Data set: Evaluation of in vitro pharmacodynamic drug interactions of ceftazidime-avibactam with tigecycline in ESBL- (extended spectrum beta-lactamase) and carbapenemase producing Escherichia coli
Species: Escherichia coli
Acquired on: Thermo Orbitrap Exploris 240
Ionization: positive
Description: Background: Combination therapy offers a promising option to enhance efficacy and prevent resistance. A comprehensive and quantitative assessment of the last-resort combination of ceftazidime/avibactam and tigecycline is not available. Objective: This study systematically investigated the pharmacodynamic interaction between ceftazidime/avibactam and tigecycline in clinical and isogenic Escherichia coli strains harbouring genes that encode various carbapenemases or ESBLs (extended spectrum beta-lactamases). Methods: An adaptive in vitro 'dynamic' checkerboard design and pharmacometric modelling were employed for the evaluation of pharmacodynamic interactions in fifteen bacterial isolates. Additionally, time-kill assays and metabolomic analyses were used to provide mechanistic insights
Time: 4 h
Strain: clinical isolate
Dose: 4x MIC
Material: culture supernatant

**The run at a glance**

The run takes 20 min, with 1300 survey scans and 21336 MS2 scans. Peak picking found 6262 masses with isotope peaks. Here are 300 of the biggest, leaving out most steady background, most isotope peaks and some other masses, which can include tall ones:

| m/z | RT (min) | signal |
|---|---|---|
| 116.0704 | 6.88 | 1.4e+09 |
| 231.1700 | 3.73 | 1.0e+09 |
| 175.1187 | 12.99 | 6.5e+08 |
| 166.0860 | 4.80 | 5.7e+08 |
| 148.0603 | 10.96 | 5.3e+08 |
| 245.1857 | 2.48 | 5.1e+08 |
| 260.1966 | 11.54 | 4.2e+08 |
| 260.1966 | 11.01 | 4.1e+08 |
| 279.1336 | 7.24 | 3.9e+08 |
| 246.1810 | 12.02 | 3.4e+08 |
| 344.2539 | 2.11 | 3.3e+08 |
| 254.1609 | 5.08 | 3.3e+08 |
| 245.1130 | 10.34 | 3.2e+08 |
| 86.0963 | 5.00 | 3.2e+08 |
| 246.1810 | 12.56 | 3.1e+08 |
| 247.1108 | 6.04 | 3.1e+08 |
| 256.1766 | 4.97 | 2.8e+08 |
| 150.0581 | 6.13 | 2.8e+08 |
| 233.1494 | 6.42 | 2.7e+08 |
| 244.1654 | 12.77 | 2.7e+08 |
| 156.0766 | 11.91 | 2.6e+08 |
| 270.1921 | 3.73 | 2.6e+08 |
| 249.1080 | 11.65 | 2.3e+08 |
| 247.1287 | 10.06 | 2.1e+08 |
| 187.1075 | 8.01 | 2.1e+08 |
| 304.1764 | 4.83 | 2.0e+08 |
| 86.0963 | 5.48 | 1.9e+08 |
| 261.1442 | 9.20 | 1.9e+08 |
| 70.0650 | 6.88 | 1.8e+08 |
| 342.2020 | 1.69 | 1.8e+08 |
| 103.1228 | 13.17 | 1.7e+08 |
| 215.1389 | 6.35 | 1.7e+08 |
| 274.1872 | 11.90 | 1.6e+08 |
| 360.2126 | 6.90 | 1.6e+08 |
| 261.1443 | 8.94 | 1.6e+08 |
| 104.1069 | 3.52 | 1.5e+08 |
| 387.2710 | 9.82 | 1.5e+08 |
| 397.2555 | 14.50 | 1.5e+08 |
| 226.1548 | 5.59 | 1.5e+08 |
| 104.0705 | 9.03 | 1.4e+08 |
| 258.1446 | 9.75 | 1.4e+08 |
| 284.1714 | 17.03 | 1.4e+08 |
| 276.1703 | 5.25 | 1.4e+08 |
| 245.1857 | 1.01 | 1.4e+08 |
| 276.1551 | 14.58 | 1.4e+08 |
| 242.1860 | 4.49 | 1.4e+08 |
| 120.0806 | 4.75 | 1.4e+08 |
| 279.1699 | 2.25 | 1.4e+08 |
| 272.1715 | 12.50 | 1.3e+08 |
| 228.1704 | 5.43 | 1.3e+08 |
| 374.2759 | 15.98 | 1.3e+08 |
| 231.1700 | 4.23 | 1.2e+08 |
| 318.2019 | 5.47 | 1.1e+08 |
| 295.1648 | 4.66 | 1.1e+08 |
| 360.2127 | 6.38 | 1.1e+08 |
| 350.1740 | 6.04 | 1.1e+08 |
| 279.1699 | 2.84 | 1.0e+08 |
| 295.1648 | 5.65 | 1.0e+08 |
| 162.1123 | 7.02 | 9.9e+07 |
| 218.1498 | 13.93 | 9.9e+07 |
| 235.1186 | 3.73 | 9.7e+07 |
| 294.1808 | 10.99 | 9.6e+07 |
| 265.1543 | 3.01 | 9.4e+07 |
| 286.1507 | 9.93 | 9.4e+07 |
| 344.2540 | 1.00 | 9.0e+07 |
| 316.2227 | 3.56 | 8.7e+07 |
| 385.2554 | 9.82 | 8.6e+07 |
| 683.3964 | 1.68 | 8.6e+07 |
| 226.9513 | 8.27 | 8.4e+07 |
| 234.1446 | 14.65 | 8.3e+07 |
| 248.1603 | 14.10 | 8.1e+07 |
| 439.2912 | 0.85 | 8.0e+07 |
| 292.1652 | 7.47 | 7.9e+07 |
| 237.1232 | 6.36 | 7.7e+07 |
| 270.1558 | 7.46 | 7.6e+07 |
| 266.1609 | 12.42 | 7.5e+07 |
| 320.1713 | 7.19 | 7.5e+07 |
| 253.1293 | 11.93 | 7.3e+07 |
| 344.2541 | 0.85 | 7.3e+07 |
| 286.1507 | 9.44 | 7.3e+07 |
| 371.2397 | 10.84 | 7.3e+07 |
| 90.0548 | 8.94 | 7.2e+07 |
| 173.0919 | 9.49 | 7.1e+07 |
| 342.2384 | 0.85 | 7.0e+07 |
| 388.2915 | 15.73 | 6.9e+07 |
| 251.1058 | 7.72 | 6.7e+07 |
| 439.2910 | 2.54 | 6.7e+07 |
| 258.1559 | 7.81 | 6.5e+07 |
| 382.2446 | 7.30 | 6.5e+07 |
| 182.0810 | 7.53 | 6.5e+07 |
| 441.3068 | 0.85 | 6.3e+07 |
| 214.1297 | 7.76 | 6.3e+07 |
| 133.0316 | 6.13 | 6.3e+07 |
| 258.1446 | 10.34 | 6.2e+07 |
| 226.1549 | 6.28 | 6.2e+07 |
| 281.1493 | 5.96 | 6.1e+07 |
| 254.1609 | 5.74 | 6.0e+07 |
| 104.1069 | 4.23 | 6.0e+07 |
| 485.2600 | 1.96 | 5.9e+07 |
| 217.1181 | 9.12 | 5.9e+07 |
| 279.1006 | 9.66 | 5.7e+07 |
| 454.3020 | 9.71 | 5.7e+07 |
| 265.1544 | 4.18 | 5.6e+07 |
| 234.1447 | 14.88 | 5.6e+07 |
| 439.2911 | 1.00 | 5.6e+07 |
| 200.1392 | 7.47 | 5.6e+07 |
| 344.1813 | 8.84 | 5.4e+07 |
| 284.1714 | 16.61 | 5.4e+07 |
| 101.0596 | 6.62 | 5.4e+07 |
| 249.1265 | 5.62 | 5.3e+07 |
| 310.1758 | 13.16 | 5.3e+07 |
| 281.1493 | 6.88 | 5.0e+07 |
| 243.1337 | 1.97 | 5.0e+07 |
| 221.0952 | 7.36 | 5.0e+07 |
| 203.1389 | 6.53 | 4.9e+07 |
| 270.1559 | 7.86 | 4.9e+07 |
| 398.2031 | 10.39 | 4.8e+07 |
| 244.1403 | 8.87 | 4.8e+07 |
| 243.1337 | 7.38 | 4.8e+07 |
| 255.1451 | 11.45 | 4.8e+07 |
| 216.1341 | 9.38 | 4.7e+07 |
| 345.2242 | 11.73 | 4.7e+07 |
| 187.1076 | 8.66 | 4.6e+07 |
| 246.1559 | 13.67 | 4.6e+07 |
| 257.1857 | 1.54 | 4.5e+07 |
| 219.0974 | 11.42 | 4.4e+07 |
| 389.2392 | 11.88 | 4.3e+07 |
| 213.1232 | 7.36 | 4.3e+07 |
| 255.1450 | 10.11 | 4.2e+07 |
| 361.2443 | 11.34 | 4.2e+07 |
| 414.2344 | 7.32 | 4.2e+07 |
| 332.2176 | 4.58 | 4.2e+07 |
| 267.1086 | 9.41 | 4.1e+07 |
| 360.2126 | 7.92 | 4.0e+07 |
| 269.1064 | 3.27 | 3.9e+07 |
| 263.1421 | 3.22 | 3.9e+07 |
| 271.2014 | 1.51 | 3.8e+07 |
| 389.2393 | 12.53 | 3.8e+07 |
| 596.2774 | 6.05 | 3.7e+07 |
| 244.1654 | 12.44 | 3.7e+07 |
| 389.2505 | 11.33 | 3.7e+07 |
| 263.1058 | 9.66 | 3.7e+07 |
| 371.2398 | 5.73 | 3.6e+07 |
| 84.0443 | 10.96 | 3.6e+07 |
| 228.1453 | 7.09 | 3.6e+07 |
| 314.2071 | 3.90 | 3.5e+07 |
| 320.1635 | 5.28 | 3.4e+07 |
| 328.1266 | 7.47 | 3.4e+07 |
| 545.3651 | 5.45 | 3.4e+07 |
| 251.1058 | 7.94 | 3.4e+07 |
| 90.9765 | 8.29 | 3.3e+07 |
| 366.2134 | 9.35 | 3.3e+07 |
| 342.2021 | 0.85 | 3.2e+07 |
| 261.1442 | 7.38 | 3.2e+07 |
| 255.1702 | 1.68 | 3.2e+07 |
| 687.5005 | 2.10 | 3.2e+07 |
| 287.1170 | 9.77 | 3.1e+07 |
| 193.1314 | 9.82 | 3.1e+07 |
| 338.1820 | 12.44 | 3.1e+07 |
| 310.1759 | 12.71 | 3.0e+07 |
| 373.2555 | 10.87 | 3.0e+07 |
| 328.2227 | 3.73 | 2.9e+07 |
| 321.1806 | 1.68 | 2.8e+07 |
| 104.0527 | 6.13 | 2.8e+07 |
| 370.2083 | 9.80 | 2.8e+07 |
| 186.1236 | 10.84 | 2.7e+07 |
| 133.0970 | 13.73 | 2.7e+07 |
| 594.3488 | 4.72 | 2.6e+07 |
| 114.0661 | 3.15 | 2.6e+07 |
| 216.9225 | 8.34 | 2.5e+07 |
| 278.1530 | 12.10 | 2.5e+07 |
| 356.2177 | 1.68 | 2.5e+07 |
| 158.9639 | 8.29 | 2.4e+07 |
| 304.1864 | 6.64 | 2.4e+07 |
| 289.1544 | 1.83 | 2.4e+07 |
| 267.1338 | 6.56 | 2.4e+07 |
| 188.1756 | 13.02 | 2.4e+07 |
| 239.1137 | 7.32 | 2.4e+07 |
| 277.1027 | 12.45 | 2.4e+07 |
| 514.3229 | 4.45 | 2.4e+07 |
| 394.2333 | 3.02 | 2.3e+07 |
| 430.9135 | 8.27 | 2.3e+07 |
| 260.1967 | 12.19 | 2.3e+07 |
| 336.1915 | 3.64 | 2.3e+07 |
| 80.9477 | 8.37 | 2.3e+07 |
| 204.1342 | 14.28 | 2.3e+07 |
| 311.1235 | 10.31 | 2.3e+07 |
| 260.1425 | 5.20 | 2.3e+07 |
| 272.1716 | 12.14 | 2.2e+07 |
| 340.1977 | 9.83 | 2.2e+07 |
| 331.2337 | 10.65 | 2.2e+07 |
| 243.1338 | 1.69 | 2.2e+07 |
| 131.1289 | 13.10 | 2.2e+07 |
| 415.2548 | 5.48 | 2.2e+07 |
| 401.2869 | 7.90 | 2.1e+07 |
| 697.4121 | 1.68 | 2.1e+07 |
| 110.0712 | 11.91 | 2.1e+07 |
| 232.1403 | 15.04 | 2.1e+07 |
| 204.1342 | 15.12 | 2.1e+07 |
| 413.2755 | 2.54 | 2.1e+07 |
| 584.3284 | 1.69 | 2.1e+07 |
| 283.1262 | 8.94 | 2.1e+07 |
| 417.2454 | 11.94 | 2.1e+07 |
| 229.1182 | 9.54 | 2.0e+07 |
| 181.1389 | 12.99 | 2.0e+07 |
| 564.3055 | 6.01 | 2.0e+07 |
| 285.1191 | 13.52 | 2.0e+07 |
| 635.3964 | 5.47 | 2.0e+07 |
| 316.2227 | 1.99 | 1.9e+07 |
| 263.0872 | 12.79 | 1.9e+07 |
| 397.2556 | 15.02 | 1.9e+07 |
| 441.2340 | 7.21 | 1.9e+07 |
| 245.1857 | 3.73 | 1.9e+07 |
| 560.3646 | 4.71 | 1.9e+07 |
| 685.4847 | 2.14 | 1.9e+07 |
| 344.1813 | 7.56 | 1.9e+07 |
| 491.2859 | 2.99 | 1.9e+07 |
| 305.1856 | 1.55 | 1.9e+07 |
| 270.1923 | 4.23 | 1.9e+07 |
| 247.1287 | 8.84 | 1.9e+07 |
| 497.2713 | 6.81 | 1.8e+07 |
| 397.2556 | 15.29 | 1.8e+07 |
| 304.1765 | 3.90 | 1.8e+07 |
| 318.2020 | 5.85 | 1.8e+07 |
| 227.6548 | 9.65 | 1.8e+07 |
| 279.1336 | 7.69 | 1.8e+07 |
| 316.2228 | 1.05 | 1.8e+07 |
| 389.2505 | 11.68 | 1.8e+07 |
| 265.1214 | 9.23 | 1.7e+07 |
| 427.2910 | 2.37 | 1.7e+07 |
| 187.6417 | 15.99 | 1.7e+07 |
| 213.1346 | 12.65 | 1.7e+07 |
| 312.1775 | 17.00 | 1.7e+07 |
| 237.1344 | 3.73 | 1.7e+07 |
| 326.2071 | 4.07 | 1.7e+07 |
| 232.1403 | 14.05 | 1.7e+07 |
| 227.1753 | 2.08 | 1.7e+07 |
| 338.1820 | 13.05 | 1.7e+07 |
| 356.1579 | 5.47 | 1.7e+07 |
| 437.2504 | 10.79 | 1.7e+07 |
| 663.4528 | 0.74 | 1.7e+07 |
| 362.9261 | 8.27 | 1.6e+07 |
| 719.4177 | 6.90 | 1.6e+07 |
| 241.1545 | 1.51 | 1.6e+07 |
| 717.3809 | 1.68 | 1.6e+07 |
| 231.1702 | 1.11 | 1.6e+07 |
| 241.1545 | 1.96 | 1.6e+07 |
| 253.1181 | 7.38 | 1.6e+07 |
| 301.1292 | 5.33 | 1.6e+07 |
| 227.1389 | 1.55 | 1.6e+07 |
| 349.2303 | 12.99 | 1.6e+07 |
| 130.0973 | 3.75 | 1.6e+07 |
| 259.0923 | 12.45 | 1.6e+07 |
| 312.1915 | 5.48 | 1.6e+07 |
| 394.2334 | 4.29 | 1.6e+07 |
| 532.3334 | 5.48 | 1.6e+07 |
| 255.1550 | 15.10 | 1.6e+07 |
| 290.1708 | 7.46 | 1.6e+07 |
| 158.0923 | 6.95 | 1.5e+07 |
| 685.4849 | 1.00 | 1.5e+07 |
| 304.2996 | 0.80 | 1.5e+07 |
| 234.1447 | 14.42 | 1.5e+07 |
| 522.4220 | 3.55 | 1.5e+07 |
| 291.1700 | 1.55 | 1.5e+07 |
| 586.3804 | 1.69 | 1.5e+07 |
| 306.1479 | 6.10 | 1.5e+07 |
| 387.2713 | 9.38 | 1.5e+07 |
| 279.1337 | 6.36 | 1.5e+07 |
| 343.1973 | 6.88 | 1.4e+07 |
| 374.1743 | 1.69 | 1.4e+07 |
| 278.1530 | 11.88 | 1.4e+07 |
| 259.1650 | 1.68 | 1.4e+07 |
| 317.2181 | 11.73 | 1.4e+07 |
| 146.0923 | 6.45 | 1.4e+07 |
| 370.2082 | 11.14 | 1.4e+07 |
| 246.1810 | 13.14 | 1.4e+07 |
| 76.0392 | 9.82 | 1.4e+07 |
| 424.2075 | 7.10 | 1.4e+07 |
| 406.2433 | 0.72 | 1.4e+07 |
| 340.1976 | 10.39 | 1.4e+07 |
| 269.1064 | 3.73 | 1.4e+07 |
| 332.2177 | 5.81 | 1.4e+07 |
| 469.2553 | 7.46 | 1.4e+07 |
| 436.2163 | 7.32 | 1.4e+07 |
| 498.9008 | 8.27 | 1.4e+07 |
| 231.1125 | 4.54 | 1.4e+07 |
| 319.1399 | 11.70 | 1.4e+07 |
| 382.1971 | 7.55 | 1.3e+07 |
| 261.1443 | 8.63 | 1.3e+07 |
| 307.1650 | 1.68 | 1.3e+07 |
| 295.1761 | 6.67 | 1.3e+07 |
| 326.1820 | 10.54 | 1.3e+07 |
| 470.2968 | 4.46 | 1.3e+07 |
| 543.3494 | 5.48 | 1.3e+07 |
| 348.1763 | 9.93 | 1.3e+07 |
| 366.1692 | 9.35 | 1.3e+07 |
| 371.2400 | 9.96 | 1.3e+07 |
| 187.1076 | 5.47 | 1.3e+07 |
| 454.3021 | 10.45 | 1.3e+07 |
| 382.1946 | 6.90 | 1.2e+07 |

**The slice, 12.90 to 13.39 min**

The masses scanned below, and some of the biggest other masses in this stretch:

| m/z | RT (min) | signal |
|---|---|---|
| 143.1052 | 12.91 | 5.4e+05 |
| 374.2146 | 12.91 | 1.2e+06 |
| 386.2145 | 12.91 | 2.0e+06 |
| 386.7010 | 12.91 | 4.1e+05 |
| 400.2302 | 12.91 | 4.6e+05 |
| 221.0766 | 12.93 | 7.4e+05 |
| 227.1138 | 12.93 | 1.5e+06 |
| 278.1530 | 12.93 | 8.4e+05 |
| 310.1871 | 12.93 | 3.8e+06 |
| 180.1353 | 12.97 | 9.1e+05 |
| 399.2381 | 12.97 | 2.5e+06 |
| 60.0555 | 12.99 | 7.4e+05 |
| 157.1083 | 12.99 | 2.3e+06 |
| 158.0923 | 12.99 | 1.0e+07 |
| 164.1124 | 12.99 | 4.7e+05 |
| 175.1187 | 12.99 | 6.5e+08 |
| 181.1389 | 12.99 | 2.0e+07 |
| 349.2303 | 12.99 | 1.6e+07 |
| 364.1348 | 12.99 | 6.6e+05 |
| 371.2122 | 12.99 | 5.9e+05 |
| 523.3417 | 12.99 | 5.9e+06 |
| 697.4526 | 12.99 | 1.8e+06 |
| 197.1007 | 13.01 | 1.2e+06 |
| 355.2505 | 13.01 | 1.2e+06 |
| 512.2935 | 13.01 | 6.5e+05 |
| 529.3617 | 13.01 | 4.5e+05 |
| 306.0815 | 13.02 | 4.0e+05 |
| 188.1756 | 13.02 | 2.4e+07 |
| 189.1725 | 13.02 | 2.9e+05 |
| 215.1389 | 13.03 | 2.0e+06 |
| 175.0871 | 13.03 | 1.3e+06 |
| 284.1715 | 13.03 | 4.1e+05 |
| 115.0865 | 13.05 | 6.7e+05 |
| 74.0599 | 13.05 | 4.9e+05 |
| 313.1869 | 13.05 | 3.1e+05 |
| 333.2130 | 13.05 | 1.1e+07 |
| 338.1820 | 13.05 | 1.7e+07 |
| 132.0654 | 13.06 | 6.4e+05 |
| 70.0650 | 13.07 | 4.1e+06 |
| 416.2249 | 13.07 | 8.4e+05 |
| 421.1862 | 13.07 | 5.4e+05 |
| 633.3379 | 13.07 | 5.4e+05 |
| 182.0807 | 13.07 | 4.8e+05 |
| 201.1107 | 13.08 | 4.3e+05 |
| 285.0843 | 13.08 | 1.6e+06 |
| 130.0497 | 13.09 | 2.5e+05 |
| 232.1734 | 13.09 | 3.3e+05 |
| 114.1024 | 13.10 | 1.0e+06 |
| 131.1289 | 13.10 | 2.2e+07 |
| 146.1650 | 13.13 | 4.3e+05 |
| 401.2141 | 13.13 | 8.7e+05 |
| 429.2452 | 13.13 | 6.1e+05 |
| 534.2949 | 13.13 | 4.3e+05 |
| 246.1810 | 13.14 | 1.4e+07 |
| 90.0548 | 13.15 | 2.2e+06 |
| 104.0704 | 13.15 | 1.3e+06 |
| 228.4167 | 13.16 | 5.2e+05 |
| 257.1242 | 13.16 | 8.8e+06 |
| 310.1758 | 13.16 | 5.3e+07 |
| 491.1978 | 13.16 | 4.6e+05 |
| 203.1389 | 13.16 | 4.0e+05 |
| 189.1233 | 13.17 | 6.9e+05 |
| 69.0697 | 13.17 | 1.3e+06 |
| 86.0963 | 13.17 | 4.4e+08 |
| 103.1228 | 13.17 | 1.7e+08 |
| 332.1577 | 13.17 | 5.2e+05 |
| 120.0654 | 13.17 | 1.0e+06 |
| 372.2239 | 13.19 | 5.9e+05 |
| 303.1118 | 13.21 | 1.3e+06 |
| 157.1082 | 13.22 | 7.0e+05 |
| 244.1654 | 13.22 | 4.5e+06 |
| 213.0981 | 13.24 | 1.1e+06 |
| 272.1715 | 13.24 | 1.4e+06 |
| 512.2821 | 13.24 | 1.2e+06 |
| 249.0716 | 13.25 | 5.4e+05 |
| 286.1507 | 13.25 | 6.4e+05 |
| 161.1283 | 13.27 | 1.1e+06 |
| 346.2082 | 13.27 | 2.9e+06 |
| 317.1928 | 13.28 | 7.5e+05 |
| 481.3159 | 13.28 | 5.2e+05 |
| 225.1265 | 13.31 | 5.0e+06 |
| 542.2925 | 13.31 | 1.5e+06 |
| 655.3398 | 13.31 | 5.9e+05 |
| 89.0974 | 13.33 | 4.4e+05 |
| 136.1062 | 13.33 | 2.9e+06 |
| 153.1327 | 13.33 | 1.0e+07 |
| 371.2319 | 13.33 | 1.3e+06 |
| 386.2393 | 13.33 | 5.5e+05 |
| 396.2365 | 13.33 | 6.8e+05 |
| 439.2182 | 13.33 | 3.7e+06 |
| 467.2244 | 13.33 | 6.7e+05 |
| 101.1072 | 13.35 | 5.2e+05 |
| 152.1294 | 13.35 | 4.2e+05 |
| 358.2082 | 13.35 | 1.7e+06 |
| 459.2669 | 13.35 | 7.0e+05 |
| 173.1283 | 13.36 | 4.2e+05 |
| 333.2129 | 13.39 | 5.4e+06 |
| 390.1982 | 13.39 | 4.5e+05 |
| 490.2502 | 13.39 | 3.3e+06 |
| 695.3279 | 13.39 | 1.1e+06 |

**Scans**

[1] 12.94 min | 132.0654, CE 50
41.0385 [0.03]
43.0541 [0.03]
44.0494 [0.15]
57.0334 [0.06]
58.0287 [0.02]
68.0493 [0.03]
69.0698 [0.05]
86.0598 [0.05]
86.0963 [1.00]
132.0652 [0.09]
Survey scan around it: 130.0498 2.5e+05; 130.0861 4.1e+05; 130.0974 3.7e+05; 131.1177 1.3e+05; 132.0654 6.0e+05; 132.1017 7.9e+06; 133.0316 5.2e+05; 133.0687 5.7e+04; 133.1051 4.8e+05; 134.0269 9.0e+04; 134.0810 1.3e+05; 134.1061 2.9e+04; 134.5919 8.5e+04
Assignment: Ion formula C5H10NO3+; adduct and structure open. Much of the strong signal is not assigned to this ion. The spectrum may be mixed.

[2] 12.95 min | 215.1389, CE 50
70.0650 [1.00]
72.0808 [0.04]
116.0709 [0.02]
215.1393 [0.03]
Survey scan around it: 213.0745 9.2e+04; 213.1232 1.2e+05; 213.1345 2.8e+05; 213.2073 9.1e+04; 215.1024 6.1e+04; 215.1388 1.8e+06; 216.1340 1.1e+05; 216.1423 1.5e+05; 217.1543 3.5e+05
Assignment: [M+H]+ of C10H18N2O3; probably H-Pro-Val-OH, CC(C)C(NC(=O)C1CCCN1)C(=O)O or a near isomer. Confidence 0.78.
Peak assignments:
- 215.1393 = C10H19N2O3+ (precursor)
- 72.0808 = C4H10N+
- 70.0650 = C4H8N+

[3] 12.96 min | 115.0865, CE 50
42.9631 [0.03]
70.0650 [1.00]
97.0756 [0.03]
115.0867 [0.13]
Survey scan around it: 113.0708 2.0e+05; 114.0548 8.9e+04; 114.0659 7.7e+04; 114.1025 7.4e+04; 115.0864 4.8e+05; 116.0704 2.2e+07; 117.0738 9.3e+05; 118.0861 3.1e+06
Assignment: Ion formula C5H11N2O+; adduct and structure open. Confidence 1.00.
Peak assignments:
- 115.0867 = C5H11N2O+ (precursor)
- 70.0650 = C4H8N+

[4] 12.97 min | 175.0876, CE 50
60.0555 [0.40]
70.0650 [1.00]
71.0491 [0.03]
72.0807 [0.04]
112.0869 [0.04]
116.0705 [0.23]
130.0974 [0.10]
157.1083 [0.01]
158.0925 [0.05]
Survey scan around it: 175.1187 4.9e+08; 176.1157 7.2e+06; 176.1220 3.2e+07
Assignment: Not annotated. The spectrum may be mixed.

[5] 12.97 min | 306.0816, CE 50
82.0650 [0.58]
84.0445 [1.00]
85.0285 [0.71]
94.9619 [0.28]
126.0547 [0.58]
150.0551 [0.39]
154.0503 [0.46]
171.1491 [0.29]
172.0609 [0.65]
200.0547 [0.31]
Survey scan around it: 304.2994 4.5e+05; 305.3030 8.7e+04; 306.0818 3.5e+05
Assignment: Ion C11H16NO9+, likely [M+H]+ of C11H15NO9; structure open. Confidence 0.72.
Peak assignments:
- 200.0547 = C8H10NO5+
- 172.0609 = C7H10NO4+
- 154.0503 = C7H8NO3+
- 150.0551 = C8H8NO2+
- 126.0547 = C6H8NO2+
- 85.0285 = C4H5O2+
- 84.0445 = C4H6NO+
- 82.0650 = C5H8N+

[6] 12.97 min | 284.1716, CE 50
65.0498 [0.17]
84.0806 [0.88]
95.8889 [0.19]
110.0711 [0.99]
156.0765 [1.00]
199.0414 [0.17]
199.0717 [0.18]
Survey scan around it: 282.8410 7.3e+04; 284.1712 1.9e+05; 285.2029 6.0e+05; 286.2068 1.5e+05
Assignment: Tentatively lysylhistidine, NCCCCC(N)C(=O)NC(Cc1cnc[nH]1)C(=O)O or a related isomer (C12H21N5O3, [M+H]+). Confidence 0.70.
Peak assignments:
- 156.0765 = C6H10N3O2+
- 110.0711 = C5H8N3+
- 84.0806 = C5H10N+

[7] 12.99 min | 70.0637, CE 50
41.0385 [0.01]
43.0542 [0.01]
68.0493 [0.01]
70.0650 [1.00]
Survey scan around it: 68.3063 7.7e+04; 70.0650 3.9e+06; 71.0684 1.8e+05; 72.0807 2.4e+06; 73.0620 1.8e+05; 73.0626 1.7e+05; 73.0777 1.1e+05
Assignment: Tentative composition C4H8N+. Confidence 0.88.
Peak assignments:
- 70.0650 = C4H8N+ (precursor)
- 43.0542 = C3H7+
- 41.0385 = C3H5+

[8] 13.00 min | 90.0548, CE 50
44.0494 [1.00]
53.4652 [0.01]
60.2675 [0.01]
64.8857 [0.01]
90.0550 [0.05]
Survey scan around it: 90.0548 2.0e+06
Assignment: Ion C3H8NO2+, likely [M+H]+ of C3H7NO2; structure open. This scan alone may not settle the call. Confidence 0.78.
Chance of each structure for C3H7NO2 [M+H]+:
- Alanine, CC(N)C(=O)O (31%)
- Sarcosine, CNCC(=O)O (3%)
- beta-Alanine, NCCC(=O)O (3%)
- not listed (63%)
Peak assignments:
- 90.0550 = C3H8NO2+ (precursor)
- 44.0494 = C2H6N+

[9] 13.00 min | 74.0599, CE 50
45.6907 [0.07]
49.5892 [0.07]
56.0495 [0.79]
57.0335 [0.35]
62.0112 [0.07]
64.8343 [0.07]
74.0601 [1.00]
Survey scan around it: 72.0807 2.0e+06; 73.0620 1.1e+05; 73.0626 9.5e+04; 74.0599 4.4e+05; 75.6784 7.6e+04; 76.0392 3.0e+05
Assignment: Ion C3H8NO+, likely [M+H]+ of C3H7NO; structure open. Confidence 0.71.
Chance of each structure for C3H7NO [M+H]+:
- Propanamide, CCC(N)=O (8%)
- N-Methylacetamide, CNC(C)=O (8%)
- 2-aminoprop-2-en-1-ol, C=C(N)CO (8%)
- Aminoacetone, CC(=O)CN (8%)
- 3-aminoprop-2-en-1-ol, NC=CCO (7%)
- not listed (61%)
Peak assignments:
- 74.0601 = C3H8NO+ (precursor)
- 57.0335 = C3H5O+
- 56.0495 = C3H6N+

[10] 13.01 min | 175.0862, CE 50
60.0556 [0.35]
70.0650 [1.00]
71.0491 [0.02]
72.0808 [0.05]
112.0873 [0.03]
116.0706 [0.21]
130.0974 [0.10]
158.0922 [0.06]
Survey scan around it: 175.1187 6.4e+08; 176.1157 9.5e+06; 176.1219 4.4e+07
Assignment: Unassigned. The spectrum may be mixed.

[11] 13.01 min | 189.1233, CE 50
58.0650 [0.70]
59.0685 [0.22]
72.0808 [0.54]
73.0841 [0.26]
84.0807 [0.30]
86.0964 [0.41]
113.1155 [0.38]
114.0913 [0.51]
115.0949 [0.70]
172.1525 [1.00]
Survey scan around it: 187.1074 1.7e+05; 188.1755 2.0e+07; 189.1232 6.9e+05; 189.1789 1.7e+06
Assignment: Tentative composition C8H17N2O3+. Confidence 0.84. The spectrum may be mixed.
Peak assignments:
- 114.0913 = C6H12NO+
- 86.0964 = C5H12N+
- 84.0807 = C5H10N+
- 72.0808 = C4H10N+
- 58.0650 = C3H8N+

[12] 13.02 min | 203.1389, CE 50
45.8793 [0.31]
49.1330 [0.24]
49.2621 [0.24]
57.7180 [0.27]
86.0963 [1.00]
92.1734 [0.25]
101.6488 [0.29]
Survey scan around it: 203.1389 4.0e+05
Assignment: Ion formula C9H19N2O3+; adduct and structure open. This scan alone may not settle the call. Much of the strong signal is not assigned to this ion.

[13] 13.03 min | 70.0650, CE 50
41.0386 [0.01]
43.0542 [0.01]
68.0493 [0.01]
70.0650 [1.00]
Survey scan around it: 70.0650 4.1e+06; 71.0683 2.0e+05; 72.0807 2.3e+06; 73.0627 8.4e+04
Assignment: Ion formula C4H8N+; adduct and structure open. Confidence 0.99.
Peak assignments:
- 70.0650 = C4H8N+ (precursor)
- 43.0542 = C3H7+
- 41.0386 = C3H5+

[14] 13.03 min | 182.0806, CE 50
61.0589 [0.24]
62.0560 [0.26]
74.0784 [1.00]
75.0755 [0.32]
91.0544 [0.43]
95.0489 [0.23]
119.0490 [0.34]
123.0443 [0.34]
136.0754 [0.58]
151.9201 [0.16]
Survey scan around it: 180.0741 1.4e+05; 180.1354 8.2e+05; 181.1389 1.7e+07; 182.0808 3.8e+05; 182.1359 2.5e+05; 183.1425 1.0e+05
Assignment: [M+H]+ of C9H11NO3, probably Tyrosine, NC(Cc1ccc(O)cc1)C(=O)O.

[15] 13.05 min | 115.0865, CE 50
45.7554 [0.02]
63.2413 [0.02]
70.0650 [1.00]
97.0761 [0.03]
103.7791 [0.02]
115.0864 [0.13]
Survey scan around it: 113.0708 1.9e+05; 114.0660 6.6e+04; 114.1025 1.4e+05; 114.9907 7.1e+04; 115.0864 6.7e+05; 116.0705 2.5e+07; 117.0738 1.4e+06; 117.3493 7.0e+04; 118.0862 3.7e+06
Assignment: Ion formula C5H11N2O+; adduct and structure open. Confidence 1.00.
Chance of each structure:
- 3-aminopiperidin-2-one, NC1CCCNC1=O as [M+H]+ (27%)
- Ornithine, NCCCC(N)C(=O)O as [M+H-H2O]+ (27%)
- prolinamide, NC(=O)C1CCCN1 as [M+H]+ (7%)
- not listed (39%)
Peak assignments:
- 115.0864 = C5H11N2O+ (precursor)
- 70.0650 = C4H8N+

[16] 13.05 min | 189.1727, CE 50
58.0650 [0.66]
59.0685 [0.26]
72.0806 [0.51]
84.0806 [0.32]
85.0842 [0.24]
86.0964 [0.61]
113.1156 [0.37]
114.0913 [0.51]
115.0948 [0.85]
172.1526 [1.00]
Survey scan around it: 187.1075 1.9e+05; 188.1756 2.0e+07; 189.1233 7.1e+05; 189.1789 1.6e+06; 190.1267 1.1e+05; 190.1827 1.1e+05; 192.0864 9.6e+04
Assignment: Low-mass fragments fit 114.0913 C6H12NO+, 86.0964 C5H12N+, 84.0806 C5H10N+, 72.0806 C4H10N+, 58.0650 C3H8N+. The spectrum may be mixed.

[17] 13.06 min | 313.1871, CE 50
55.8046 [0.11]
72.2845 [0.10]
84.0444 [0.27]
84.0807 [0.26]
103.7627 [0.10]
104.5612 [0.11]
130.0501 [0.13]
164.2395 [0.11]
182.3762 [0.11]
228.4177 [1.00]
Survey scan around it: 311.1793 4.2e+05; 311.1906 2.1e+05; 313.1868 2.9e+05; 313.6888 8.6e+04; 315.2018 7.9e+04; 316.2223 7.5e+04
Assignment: Tentative composition C14H25N4O4+. This scan alone may not settle the call. Much of the strong signal is not assigned to this ion.

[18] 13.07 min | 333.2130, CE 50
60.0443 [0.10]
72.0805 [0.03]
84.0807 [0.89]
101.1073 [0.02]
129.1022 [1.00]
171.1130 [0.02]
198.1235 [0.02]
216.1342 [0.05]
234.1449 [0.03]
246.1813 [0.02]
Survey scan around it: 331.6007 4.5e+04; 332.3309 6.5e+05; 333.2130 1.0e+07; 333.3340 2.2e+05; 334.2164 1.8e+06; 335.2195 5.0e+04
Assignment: Tentatively Ser-Lys-Val, CC(C)C(NC(=O)C(CCCCN)NC(=O)C(N)CO)C(=O)O or a related isomer (C14H28N4O5, [M+H]+). Confidence 0.57.
Peak assignments:
- 216.1342 = C9H18N3O3+
- 129.1022 = C6H13N2O+
- 84.0807 = C5H10N+
- 60.0443 = C2H6NO+

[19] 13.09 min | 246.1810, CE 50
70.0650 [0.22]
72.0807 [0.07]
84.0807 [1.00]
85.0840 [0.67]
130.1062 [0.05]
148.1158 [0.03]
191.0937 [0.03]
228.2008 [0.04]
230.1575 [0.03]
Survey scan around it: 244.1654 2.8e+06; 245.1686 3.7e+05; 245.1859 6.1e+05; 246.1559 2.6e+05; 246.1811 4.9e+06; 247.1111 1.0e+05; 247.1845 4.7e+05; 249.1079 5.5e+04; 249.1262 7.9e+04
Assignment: Tentatively Lysylvaline, CC(C)C(NC(=O)C(N)CCCCN)C(=O)O or a related isomer (C11H23N3O3, [M+H]+). Confidence 0.58.
Chance of each structure for C11H23N3O3 [M+H]+:
- Lysylvaline, CC(C)C(NC(=O)C(N)CCCCN)C(=O)O (15%)
- not listed (85%)
Peak assignments:
- 84.0807 = C5H10N+
- 72.0807 = C4H10N+
- 70.0650 = C4H8N+

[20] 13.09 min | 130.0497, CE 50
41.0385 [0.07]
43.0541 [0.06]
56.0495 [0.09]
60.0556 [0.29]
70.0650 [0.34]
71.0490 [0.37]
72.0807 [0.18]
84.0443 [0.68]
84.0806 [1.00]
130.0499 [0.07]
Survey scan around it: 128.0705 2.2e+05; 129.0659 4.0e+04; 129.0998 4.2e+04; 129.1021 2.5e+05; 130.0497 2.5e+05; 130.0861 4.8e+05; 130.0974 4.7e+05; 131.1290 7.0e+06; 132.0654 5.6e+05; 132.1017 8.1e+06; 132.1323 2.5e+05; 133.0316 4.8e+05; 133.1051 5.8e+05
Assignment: Ion formula C5H8NO3+; adduct and structure open. The spectrum may be mixed.

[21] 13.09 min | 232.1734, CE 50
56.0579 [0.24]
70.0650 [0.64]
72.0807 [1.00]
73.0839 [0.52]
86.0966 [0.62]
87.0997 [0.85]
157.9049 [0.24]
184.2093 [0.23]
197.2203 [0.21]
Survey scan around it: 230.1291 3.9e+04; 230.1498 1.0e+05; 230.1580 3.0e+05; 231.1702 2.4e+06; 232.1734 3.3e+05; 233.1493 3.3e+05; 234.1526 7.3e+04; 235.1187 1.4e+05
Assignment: Ion formula C11H23N2O3+; adduct and structure open. What was isolated is the M+1 isotope of that ion.

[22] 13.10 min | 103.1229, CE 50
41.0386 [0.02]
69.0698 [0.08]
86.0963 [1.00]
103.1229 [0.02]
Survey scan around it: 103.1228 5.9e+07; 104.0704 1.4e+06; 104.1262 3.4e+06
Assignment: [M+H]+ of C5H14N2: Cadaverine, NCCCCCN. Confidence 0.91.
Chance of each structure for C5H14N2 [M+H]+:
- Cadaverine, NCCCCCN (91%)
- not listed (9%)
Peak assignments:
- 103.1229 = C5H15N2+ (precursor)
- 86.0963 = C5H12N+

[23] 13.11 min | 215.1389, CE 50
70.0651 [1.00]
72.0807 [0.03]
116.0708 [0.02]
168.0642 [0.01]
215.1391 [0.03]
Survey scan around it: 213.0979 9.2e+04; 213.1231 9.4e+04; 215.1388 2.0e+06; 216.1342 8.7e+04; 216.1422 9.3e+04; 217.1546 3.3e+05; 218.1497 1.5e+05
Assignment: [M+H]+ of C10H18N2O3; probably H-Pro-Val-OH, CC(C)C(NC(=O)C1CCCN1)C(=O)O or a near isomer. Confidence 0.78. Class: Carboxylic acids and derivatives.
Peak assignments:
- 215.1391 = C10H19N2O3+ (precursor)
- 70.0651 = C4H8N+

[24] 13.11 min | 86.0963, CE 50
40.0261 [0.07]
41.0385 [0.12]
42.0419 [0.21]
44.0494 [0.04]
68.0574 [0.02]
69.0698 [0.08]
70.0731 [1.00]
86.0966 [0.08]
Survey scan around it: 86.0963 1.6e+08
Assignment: Appears at about the same time as scan 22, and together they fit one molecule, C5H14N2, as [M+H]+ there and [M+H-NH3]+ here. That would make the ion C5H12N+.

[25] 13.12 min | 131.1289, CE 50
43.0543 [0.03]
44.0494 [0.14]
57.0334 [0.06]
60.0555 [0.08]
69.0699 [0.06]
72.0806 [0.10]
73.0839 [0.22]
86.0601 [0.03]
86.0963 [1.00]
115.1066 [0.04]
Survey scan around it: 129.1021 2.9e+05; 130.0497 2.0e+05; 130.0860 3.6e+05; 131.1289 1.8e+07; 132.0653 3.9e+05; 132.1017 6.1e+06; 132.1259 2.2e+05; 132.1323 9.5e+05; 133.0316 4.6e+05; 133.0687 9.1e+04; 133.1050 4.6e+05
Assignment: Ion C5H15N4+, likely [M+H]+ of C5H14N4; structure open.

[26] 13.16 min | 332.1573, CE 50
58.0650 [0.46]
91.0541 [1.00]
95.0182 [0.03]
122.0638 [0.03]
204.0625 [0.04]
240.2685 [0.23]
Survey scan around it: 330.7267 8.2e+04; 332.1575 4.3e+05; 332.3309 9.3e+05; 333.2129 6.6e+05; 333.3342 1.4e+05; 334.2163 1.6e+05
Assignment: Tentatively H-Lys-Tyr-OH, NCCCCC(N)C(=O)NC(Cc1ccc(O)cc1)C(=O)O or a related isomer (C15H23N3O4, [M+Na]+). Confidence 0.53. Class: Carboxylic acids and derivatives. This ion alone may not settle the call. The spectrum may be mixed.
Peak assignments:
- 91.0541 = C7H7+
- 58.0650 = C3H8N+

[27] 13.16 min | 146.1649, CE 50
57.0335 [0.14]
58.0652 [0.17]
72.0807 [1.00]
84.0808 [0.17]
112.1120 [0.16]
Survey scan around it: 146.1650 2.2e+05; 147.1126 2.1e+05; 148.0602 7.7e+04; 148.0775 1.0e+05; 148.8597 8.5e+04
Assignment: Ion formula C7H20N3+; adduct and structure open. May be an in-source fragment. Confidence 1.00.
Peak assignments:
- 72.0807 = C4H10N+
- 58.0652 = C3H8N+

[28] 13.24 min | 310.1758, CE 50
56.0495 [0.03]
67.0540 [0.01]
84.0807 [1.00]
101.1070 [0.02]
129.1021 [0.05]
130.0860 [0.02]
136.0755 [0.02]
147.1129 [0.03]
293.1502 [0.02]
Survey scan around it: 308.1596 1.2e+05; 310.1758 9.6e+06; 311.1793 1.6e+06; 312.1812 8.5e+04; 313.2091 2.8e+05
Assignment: Elutes with scan 26, and the two masses fit one molecule, C15H23N3O4, as [M+Na]+ there and [M+H]+ here. Tentatively H-Lys-Tyr-OH, NCCCCC(N)C(=O)NC(Cc1ccc(O)cc1)C(=O)O or a related isomer (C15H23N3O4, [M+H]+). Confidence 0.53.
Chance of each structure for C15H23N3O4 [M+H]+:
- H-Lys-Tyr-OH, NCCCCC(N)C(=O)NC(Cc1ccc(O)cc1)C(=O)O (47%)
- tyrosyllysine, NCCCCC(NC(=O)C(N)Cc1ccc(O)cc1)C(=O)O (7%)
- not listed (46%)
Peak assignments:
- 129.1021 = C6H13N2O+
- 84.0807 = C5H10N+

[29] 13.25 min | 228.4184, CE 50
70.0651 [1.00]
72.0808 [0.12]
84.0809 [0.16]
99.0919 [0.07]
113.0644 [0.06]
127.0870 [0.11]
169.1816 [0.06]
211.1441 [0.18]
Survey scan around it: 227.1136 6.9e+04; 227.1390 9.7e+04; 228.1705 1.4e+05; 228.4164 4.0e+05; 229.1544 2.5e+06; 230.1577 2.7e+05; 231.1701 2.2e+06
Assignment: Unassigned.

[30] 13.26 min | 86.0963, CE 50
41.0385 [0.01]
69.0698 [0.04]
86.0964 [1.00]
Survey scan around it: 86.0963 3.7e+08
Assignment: Appears at about the same time as scan 22, and the two masses fit one molecule, C5H14N2, as [M+H]+ there and [M+H-NH3]+ here. That would make the ion C5H12N+.
Peak assignments:
- 86.0964 = C5H12N+ (precursor)
- 69.0698 = C5H9+
- 41.0385 = C3H5+

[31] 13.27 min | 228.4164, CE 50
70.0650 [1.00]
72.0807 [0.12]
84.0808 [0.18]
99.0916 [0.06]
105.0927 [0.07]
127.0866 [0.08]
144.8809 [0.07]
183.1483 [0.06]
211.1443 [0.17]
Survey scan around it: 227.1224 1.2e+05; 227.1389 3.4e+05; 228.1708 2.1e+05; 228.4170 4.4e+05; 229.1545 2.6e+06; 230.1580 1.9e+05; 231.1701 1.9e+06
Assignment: No confident match or formula.

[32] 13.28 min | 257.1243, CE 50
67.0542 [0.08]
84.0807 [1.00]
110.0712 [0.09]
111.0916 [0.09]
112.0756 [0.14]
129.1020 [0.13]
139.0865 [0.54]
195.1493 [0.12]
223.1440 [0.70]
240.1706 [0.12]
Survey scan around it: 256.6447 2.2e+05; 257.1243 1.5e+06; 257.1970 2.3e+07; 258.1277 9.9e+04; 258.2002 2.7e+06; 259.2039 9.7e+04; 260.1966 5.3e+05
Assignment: Ion C10H17N4O4+, likely [M+H]+ of C10H16N4O4; structure open. This scan alone may not settle the call. Confidence 0.93. The spectrum may be mixed.
Chance of each structure for C10H16N4O4 [M+H]+:
- Thr-His, CC(O)C(N)C(=O)NC(Cc1cnc[nH]1)C(=O)O (21%)
- not listed (79%)
Peak assignments:
- 139.0865 = C7H11N2O+
- 129.1020 = C6H13N2O+
- 112.0756 = C6H10NO+
- 111.0916 = C6H11N2+
- 110.0712 = C5H8N3+
- 84.0807 = C5H10N+
- 67.0542 = C5H7+

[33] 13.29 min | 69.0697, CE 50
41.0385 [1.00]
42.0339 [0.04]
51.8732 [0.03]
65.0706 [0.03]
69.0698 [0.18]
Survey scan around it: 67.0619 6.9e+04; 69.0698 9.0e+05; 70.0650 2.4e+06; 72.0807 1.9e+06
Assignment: Ion formula C5H9+; adduct and structure open. This scan alone may not settle the call. Confidence 0.93.
Peak assignments:
- 69.0698 = C5H9+ (precursor)
- 41.0385 = C3H5+

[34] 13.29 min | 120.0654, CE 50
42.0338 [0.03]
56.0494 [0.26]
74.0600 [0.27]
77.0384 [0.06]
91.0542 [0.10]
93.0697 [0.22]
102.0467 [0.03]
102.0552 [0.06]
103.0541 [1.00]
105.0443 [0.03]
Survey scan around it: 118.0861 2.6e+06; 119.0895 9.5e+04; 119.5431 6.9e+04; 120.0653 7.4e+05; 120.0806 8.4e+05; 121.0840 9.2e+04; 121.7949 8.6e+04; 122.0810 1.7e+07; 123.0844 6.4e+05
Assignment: Ion formula C4H10NO3+; adduct and structure open. The spectrum may be mixed.

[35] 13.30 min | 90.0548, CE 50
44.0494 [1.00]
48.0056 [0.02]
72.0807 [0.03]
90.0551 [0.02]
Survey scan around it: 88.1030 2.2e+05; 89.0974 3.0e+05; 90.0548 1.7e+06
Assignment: [M+H]+ of C3H7NO2; best candidate, uncertain: Alanine, CC(N)C(=O)O. Confidence 0.51.
Chance of each structure for C3H7NO2 [M+H]+:
- Alanine, CC(N)C(=O)O (51%)
- Sarcosine, CNCC(=O)O (13%)
- not listed (36%)
Peak assignments:
- 90.0551 = C3H8NO2+ (precursor)
- 44.0494 = C2H6N+

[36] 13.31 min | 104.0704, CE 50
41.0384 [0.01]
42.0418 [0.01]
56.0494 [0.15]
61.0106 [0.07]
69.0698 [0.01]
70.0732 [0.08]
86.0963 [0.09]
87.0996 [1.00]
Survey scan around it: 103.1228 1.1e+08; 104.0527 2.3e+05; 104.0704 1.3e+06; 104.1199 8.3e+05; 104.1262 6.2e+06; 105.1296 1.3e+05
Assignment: Ion C4H10NO2+, likely [M+H]+ of C4H9NO2; structure open. Much of the strong signal is not assigned to this ion. The spectrum may be mixed.

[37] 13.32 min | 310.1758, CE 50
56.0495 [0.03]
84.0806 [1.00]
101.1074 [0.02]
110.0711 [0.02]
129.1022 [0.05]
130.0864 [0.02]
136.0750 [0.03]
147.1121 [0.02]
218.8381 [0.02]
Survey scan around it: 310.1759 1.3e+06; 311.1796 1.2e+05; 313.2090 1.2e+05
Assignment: Elutes with scan 26, and together they fit one molecule, C15H23N3O4, as [M+Na]+ there and [M+H]+ here. Tentatively H-Lys-Tyr-OH, NCCCCC(N)C(=O)NC(Cc1ccc(O)cc1)C(=O)O or a related isomer (C15H23N3O4, [M+H]+). Confidence 0.52.
Chance of each structure for C15H23N3O4 [M+H]+:
- H-Lys-Tyr-OH, NCCCCC(N)C(=O)NC(Cc1ccc(O)cc1)C(=O)O (39%)
- tyrosyllysine, NCCCCC(NC(=O)C(N)Cc1ccc(O)cc1)C(=O)O (7%)
- not listed (54%)
Peak assignments:
- 129.1022 = C6H13N2O+
- 84.0806 = C5H10N+

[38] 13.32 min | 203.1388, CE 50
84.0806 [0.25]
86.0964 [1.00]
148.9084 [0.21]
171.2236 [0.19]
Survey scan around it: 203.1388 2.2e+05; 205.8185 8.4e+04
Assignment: Ion C9H19N2O3+, likely [M+H]+ of C9H18N2O3; structure open. Confidence 0.77. Class: Carboxylic acids and derivatives.
Chance of each structure for C9H18N2O3 [M+H]+:
- Leu-ala, CC(C)CC(N)C(=O)NC(C)C(=O)O (15%)
- Ala-Ile, CCC(C)C(NC(=O)C(C)N)C(=O)O (5%)
- Ala-Leu, CC(C)CC(NC(=O)C(C)N)C(=O)O (5%)
- H-ile-ala-oh, CCC(C)C(N)C(=O)NC(C)C(=O)O (3%)
- not listed (72%)
Peak assignments:
- 86.0964 = C5H12N+
- 84.0806 = C5H10N+

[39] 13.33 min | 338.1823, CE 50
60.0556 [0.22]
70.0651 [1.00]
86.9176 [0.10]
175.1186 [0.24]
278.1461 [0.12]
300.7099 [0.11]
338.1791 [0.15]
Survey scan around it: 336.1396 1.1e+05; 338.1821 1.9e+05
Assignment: Tentatively Arginyltyrosine, N=C(N)NCCCC(N)C(=O)NC(Cc1ccc(O)cc1)C(=O)O or a related isomer (C15H23N5O4, [M+H]+). Confidence 0.51.
Chance of each structure for C15H23N5O4 [M+H]+:
- Arginyltyrosine, N=C(N)NCCCC(N)C(=O)NC(Cc1ccc(O)cc1)C(=O)O (31%)
- Kyotorphin, N=C(N)NCCCC(NC(=O)C(N)Cc1ccc(O)cc1)C(=O)O (3%)
- not listed (66%)
Peak assignments:
- 338.1791 = C15H24N5O4+ (precursor)
- 175.1186 = C6H15N4O2+
- 70.0651 = C4H8N+

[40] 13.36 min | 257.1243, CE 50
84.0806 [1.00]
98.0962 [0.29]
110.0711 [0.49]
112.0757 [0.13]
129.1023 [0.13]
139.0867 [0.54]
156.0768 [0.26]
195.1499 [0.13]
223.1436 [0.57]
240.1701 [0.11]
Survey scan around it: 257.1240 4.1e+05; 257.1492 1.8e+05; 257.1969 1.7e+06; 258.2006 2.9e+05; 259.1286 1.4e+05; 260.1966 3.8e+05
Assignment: Ion C10H17N4O4+, likely [M+H]+ of C10H16N4O4; structure open. This scan alone may not settle the call. Confidence 0.93. The spectrum may be mixed.
Chance of each structure for C10H16N4O4 [M+H]+:
- Thr-His, CC(O)C(N)C(=O)NC(Cc1cnc[nH]1)C(=O)O (21%)
- not listed (79%)
Peak assignments:
- 156.0768 = C6H10N3O2+
- 139.0867 = C7H11N2O+
- 129.1023 = C6H13N2O+
- 110.0711 = C5H8N3+
- 98.0962 = C6H12N+
- 84.0806 = C5H10N+

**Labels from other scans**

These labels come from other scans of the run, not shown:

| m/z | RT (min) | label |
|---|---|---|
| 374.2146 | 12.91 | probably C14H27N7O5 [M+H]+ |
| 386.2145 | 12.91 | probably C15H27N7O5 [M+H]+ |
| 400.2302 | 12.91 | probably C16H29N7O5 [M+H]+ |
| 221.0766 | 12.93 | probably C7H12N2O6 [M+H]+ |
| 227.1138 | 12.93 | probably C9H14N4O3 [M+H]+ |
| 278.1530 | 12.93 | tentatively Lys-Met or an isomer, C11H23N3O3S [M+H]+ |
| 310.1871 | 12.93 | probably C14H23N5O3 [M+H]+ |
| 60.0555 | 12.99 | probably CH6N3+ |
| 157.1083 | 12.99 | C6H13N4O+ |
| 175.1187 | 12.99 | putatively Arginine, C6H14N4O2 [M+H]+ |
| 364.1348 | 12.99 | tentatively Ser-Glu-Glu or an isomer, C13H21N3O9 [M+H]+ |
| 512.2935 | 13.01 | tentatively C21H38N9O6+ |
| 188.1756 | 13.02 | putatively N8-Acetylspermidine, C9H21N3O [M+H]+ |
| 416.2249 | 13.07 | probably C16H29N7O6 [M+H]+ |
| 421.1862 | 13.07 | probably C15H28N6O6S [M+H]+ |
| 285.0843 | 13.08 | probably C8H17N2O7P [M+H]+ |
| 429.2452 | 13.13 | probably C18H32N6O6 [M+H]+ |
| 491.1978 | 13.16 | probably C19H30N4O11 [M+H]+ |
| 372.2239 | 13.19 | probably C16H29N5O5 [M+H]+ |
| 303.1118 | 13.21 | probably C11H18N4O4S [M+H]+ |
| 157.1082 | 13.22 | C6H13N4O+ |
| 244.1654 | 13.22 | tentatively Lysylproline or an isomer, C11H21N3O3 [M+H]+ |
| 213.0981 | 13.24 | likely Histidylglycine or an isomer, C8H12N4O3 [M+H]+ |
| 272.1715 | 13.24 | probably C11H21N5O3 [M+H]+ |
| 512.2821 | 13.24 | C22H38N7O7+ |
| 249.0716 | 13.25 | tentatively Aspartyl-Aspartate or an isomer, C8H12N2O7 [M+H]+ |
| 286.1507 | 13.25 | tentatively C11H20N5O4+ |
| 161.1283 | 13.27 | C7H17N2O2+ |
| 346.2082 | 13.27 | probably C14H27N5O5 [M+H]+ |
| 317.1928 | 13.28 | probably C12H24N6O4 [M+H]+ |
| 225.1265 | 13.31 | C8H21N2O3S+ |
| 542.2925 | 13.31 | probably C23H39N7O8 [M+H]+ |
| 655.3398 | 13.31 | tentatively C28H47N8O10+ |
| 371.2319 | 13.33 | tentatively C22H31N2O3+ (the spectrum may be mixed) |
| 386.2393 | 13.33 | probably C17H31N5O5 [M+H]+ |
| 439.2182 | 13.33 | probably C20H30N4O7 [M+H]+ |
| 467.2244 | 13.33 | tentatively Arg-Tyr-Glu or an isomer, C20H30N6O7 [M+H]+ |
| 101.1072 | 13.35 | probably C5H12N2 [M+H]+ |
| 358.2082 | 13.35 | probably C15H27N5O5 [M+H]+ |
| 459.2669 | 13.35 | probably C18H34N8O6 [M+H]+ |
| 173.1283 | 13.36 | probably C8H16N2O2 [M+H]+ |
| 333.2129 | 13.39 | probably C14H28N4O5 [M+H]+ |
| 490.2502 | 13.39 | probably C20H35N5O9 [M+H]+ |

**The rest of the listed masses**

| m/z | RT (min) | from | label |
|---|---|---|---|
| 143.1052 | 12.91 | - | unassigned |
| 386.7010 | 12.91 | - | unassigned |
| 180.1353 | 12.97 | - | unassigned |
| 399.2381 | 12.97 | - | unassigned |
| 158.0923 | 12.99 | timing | probably [M+H-NH3]+ of the molecule that gives 175.1187 (putatively Arginine) |
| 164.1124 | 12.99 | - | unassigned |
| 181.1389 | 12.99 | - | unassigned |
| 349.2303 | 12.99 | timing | probably [2M+H]+ of the molecule that gives 175.1187 (putatively Arginine) |
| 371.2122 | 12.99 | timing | probably [2M+Na]+ of the molecule that gives 175.1187 (putatively Arginine) |
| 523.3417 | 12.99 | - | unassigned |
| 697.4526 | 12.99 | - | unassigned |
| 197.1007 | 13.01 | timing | probably [M+Na]+ of the molecule that gives 175.1187 (putatively Arginine) |
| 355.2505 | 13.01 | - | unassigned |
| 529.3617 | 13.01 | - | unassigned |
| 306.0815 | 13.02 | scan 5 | probably C11H15NO9 [M+H]+ |
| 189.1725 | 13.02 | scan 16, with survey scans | probably an isotope peak of 188.1756 |
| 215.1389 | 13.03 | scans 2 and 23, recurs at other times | likely H-Pro-Val-OH or an isomer, C10H18N2O3 [M+H]+ (perhaps background, or a peak's tail) |
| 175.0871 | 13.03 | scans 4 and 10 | unassigned |
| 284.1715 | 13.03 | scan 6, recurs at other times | tentatively lysylhistidine or an isomer, C12H21N5O3 [M+H]+ (perhaps background, or a peak's tail) |
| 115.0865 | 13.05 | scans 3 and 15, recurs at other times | C5H11N2O+ (perhaps background, or a peak's tail) |
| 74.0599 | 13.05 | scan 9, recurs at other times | probably C3H7NO [M+H]+ (perhaps background, or a peak's tail) |
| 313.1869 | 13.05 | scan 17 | tentatively C14H25N4O4+ (the spectrum may be mixed) |
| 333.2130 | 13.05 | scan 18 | tentatively Ser-Lys-Val or an isomer, C14H28N4O5 [M+H]+ |
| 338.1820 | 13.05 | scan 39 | tentatively Arginyltyrosine or an isomer, C15H23N5O4 [M+H]+ |
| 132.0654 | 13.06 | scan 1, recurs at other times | probably C5H10NO3+ (the spectrum may be mixed) (perhaps background, or a peak's tail) |
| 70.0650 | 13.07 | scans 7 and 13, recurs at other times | tentatively C4H8N+ (perhaps background, or a peak's tail) |
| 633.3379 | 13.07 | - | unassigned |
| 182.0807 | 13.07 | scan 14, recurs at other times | likely Tyrosine, C9H11NO3 [M+H]+ (perhaps background, or a peak's tail) |
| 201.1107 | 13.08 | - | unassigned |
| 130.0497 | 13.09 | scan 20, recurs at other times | probably C5H8NO3+ (the spectrum may be mixed) (perhaps background, or a peak's tail) |
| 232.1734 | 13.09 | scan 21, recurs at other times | perhaps an isotope peak of C11H23N2O3+ (perhaps background, or a peak's tail) |
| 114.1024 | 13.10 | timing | probably [M+H-NH3]+ of the molecule that gives 131.1289 (C5H14N4) |
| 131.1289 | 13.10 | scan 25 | probably C5H14N4 [M+H]+ |
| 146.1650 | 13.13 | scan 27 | C7H20N3+ |
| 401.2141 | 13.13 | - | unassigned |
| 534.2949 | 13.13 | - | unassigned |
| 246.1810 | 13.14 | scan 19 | tentatively Lysylvaline or an isomer, C11H23N3O3 [M+H]+ |
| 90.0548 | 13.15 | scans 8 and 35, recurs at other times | tentatively Alanine, C3H7NO2 [M+H]+ (perhaps background, or a peak's tail) |
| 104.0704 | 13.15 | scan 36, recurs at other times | probably C4H9NO2 [M+H]+ (the spectrum may be mixed) (perhaps background, or a peak's tail) |
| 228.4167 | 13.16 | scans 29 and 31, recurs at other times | unassigned (perhaps background, or a peak's tail) |
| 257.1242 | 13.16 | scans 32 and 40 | probably C10H16N4O4 [M+H]+ (the spectrum may be mixed) |
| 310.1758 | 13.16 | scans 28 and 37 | tentatively H-Lys-Tyr-OH or an isomer, C15H23N3O4 [M+H]+ |
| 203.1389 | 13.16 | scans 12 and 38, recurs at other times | probably C9H18N2O3 [M+H]+ (perhaps background, or a peak's tail) |
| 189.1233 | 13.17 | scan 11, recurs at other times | tentatively C8H17N2O3+ (the spectrum may be mixed) (perhaps background, or a peak's tail) |
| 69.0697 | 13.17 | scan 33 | probably C5H9+ |
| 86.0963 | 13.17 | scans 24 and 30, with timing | probably [M+H-NH3]+ of the molecule that gives 103.1228 (Cadaverine) |
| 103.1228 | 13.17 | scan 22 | Cadaverine, C5H14N2 [M+H]+ |
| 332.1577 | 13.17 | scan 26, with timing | probably [M+Na]+ of the molecule that gives 310.1758 (tentatively H-Lys-Tyr-OH or an isomer) |
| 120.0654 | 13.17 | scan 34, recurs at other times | probably C4H10NO3+ (the spectrum may be mixed) (perhaps background, or a peak's tail) |
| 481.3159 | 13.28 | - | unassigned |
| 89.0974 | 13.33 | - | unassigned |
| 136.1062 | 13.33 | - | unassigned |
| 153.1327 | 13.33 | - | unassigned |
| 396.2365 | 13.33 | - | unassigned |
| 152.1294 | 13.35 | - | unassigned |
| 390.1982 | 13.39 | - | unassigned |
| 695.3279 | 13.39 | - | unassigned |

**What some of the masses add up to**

- At 12.99 min, 5 masses probably come from one molecule, putatively Arginine (C6H14N4O2): 175.1187 [M+H]+, 197.1007 [M+Na]+, 349.2303 [2M+H]+, 371.2122 [2M+Na]+ and 158.0923 [M+H-NH3]+.
- At 13.10 min, 2 masses probably come from one molecule, C5H14N4: 131.1289 [M+H]+ and 114.1024 [M+H-NH3]+.
- At 13.16 min, 2 masses probably come from one molecule, tentatively H-Lys-Tyr-OH or an isomer (C15H23N3O4): 310.1758 [M+H]+ and 332.1577 [M+Na]+.
- At 13.17 min, 2 masses probably come from one molecule, Cadaverine (C5H14N2): 103.1228 [M+H]+ and 86.0963 [M+H-NH3]+.